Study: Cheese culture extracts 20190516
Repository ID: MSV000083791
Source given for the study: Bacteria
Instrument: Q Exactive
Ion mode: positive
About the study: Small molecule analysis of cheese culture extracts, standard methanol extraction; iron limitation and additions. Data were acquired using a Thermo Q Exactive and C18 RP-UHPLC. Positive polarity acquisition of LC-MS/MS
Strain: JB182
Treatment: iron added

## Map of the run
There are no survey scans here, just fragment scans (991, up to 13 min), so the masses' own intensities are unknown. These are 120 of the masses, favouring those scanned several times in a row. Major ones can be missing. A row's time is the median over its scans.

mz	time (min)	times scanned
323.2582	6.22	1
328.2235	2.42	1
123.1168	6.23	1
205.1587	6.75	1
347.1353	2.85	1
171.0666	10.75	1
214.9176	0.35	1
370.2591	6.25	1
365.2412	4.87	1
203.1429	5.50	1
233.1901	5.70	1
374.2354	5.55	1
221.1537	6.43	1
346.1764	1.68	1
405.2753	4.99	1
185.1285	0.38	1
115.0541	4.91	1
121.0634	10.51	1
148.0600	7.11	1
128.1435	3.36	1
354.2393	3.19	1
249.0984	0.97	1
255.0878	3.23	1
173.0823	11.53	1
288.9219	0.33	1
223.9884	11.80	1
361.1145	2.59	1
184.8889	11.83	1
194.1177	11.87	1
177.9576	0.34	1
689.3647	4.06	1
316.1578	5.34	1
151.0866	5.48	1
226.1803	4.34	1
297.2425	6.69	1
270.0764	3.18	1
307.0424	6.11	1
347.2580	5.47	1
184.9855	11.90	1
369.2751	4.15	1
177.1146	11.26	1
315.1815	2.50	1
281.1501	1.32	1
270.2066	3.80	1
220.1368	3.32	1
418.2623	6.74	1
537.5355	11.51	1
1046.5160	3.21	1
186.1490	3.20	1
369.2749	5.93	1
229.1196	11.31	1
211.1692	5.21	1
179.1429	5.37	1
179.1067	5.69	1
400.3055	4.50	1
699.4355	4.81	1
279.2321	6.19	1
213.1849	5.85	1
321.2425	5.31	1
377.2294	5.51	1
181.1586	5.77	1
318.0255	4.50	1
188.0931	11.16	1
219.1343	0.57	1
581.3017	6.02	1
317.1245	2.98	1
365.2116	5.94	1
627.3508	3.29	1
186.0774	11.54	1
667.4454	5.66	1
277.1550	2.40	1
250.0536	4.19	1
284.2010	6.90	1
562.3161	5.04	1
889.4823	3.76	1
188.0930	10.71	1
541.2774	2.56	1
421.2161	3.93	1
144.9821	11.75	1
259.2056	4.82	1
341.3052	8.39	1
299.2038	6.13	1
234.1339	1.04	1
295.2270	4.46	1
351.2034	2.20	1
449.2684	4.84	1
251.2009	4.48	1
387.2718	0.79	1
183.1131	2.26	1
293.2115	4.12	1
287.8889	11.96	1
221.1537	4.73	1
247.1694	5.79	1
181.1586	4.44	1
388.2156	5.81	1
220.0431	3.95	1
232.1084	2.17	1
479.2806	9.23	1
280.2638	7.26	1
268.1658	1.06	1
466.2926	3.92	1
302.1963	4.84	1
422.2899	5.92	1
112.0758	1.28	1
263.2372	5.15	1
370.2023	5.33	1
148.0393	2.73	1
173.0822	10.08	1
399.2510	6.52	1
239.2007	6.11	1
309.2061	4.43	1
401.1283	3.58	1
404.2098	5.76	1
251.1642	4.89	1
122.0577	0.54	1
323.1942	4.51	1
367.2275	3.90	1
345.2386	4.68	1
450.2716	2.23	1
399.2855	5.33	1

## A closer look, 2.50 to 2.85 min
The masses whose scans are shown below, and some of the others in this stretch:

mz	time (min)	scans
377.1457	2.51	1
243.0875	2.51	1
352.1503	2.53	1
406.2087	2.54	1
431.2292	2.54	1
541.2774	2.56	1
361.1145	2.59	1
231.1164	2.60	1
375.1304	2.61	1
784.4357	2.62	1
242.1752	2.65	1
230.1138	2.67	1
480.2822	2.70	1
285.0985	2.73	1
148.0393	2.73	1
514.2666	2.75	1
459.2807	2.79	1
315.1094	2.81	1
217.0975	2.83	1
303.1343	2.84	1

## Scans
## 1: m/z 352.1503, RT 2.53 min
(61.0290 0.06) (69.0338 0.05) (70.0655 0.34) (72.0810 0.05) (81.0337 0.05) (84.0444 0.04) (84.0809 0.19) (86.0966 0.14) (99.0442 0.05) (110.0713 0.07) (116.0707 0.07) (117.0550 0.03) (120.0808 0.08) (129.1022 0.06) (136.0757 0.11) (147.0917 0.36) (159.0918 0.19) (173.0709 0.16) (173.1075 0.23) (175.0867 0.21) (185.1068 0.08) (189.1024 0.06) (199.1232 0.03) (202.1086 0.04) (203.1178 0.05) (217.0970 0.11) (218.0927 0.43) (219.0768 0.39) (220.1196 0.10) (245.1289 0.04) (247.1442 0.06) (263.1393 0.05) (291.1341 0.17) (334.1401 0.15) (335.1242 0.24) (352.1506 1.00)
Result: The ion is C16H22N3O6+.

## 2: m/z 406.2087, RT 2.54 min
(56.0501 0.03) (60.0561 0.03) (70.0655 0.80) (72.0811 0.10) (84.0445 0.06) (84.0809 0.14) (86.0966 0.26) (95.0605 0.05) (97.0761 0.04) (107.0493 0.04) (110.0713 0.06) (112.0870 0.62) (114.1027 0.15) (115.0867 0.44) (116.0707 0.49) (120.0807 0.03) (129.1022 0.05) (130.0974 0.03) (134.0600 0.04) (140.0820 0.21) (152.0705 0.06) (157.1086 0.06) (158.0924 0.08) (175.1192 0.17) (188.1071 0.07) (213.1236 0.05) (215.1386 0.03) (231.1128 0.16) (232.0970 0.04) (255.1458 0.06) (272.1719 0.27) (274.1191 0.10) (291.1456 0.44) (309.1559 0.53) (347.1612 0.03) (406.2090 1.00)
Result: Likely formula C19H27N5O5 ([M+H]+, ion C19H28N5O5+). Likely class: Carboxylic acids and derivatives.

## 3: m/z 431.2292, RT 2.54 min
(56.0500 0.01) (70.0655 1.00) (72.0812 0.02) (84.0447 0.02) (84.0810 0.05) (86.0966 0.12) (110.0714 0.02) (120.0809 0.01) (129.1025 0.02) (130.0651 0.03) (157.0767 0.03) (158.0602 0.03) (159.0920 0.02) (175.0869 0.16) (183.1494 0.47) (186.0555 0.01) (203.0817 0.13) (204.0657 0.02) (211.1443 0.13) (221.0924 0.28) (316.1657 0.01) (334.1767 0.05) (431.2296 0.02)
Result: Likely formula C22H30N4O5 ([M+H]+, ion C22H31N4O5+).

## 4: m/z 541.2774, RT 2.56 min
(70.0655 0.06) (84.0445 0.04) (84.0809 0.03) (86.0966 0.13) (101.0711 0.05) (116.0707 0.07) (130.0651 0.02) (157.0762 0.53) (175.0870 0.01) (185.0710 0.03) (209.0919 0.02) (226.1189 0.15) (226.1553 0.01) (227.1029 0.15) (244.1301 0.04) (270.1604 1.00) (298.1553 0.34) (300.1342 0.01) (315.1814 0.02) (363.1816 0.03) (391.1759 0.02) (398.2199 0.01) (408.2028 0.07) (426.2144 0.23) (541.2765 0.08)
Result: Fragments with one fitting formula: 157.0762 C10H9N2+, 116.0707 C5H10NO2+, 101.0711 C4H9N2O+, 86.0966 C5H12N+, 70.0655 C4H8N+. Candidate ion formulas, none certain: C27H37N6O6+ 0.22. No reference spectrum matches.

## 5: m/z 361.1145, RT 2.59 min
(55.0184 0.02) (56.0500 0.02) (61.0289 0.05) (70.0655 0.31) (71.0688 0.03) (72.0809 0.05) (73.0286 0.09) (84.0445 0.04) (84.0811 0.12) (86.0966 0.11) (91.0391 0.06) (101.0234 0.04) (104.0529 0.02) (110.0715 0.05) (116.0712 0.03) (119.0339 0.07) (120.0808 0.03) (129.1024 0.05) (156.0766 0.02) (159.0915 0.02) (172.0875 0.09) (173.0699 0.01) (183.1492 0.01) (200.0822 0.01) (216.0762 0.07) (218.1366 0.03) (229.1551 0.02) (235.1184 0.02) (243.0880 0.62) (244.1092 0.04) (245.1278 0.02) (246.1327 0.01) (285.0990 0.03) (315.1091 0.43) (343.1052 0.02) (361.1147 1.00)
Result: Losses from the precursor: CH2O2 to 315.1091. Assigned product ions: 315.1091 C15H15N4O4+, 243.0880 C12H11N4O2+, 70.0655 C4H8N+. Ion formula probably C16H17N4O6+.

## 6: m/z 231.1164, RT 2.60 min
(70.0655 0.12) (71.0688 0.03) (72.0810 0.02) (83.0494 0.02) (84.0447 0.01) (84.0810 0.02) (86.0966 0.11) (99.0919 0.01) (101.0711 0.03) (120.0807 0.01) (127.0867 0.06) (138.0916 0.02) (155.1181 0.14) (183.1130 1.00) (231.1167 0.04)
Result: The ion is C10H19N2O2S+. Likely class: Carboximidic acids and derivatives.

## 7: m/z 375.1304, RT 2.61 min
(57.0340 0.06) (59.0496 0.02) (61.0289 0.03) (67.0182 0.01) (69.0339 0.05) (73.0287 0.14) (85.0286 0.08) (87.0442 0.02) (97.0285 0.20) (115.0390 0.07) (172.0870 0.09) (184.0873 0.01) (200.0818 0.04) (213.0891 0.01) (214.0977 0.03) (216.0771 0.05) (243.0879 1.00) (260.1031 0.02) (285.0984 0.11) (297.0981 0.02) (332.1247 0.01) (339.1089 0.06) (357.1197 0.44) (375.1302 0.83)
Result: Losses from the precursor: H2O to 357.1197, C5H8O4 to 243.0879. Likely formula C17H18N4O6 ([M+H]+, ion C17H19N4O6+). Likely class: Pteridines and derivatives.

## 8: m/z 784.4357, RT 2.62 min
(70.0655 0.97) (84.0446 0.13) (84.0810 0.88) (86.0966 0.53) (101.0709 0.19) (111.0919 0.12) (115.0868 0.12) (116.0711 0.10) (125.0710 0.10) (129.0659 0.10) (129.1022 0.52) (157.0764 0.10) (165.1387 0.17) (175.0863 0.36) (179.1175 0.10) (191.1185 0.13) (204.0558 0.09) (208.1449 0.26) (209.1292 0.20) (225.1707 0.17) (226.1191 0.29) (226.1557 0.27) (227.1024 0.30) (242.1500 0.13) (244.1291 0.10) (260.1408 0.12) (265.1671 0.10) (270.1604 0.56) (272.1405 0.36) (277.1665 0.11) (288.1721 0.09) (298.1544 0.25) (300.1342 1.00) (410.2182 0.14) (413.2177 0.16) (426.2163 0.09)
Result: Fragments with one fitting formula: 129.1022 C6H13N2O+, 101.0709 C4H9N2O+, 86.0966 C5H12N+, 84.0810 C5H10N+, 70.0655 C4H8N+. Formula: undetermined. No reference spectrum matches.

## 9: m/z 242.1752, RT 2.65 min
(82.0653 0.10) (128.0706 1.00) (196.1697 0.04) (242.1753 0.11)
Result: Likely formula C13H23NO3 ([M+H]+, ion C13H24NO3+).

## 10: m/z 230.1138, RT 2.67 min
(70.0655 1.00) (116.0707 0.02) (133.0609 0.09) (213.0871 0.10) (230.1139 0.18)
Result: Losses from the precursor: NH3 to 213.0871. Assigned ions: 213.0871 C9H13N2O4+, 133.0609 C4H9N2O3+, 70.0655 C4H8N+. [M+H]+ of C9H15N3O4; a weak lead is prolylasparagine, NC(=O)CC(NC(=O)C1CCCN1)C(=O)O or something close to it. Likely class: Peptidomimetics.
Chance of each structure for C9H15N3O4 [M+H]+:
prolylasparagine, NC(=O)CC(NC(=O)C1CCCN1)C(=O)O (0.40)
other (0.60)

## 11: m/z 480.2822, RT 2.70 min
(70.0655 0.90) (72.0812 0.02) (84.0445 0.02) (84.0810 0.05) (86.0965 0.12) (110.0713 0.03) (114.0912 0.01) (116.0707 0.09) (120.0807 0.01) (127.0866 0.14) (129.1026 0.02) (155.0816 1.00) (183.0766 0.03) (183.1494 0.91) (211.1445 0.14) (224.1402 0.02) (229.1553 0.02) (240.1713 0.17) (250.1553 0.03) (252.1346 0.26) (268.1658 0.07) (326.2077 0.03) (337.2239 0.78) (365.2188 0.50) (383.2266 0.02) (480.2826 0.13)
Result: Fragment formulas: 183.1494 C10H19N2O+, 155.0816 C7H11N2O2+, 70.0655 C4H8N+. Likely formula C23H37N5O6 ([M+H]+, ion C23H38N5O6+). Likely class: Polypeptides.
Chance of each structure for C23H37N5O6 [M+H]+:
CCC(C)C(NC(=O)C1CCCN1C(=O)CNC(=O)C1CCCN1)C(=O)N1CCCC1C(=O)O (0.51)
CC(C)CC(NC(=O)C1CCCN1C(=O)CNC(=O)C1CCCN1)C(=O)N1CCCC1C(=O)O (in silico) (0.03)
other (0.46)

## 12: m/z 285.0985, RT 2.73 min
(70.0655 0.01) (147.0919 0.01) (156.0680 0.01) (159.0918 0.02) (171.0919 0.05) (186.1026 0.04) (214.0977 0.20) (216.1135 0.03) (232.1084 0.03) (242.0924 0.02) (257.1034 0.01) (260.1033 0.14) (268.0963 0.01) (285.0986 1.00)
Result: Losses from the precursor: HNCO to 242.0924. Ion formula probably C14H13N4O3+. This ion alone may not settle the call.

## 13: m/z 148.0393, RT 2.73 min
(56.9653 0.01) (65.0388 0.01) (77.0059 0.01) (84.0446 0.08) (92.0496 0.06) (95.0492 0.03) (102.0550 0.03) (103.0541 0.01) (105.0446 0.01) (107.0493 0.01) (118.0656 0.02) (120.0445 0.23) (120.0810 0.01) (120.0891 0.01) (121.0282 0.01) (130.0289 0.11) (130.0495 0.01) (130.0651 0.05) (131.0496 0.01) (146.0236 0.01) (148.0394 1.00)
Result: Likely formula C8H5NO2 ([M+H]+, ion C8H6NO2+).
Chance of each structure for C8H5NO2 [M+H]+:
Isatin, O=C1C(O)=Nc2ccccc21 (0.38)
Phthalimide, O=C1N=C(O)c2ccccc21 (0.08)
other (0.54)

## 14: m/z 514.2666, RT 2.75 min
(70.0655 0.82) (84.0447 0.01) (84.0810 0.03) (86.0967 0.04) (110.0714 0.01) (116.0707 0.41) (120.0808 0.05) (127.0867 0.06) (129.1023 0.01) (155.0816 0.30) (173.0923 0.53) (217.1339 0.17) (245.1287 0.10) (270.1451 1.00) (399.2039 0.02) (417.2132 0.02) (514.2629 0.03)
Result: The ion is C26H36N5O6+. Likely class: Polypeptides.

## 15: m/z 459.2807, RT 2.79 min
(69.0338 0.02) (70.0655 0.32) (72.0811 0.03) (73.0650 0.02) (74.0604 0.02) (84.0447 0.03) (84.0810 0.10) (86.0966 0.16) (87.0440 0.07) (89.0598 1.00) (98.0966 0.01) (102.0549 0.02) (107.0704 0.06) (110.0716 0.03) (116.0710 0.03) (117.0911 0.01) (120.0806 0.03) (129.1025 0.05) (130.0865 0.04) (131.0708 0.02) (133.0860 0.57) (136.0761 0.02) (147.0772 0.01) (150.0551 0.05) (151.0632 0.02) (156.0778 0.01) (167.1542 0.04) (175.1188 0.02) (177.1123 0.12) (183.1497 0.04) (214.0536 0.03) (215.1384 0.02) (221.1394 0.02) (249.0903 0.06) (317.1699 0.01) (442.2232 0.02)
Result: Fragments with one fitting formula: 133.0860 C6H13O3+, 89.0598 C4H9O2+, 86.0966 C5H12N+, 84.0810 C5H10N+, 70.0655 C4H8N+. Formula: undetermined. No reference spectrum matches.

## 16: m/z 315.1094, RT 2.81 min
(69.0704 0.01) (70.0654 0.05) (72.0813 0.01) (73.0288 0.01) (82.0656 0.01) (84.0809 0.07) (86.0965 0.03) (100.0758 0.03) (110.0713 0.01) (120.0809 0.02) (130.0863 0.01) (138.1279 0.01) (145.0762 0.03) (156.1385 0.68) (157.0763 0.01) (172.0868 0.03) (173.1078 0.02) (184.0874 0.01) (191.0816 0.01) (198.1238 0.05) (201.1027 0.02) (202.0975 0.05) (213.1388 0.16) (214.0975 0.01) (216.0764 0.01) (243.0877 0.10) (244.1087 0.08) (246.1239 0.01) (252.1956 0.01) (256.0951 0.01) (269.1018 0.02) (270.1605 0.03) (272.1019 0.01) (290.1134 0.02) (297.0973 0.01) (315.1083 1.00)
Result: Fragments with one fitting formula: 156.1385 C9H18NO+, 84.0809 C5H10N+, 70.0654 C4H8N+. Formula: undetermined. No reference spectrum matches.

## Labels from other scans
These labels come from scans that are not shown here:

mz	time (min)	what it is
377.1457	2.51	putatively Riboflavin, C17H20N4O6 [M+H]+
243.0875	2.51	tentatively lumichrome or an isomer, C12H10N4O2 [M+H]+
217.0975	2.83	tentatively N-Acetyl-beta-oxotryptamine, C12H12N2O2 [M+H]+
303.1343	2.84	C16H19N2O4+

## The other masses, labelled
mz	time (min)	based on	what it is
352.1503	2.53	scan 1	C16H22N3O6+
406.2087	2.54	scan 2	probably C19H27N5O5 [M+H]+
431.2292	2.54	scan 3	probably C22H30N4O5 [M+H]+
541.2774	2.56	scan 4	unassigned
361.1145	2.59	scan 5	tentatively C16H17N4O6+
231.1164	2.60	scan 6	C10H19N2O2S+
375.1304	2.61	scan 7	probably C17H18N4O6 [M+H]+
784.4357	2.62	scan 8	unassigned
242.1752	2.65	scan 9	probably C13H23NO3 [M+H]+
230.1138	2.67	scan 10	tentatively prolylasparagine or an isomer, C9H15N3O4 [M+H]+
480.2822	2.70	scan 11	probably C23H37N5O6 [M+H]+
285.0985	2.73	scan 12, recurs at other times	tentatively C14H13N4O3+ (perhaps background, or a peak's tail)
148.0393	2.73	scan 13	probably C8H5NO2 [M+H]+
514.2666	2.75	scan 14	C26H36N5O6+
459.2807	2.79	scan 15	unassigned
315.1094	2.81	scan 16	unassigned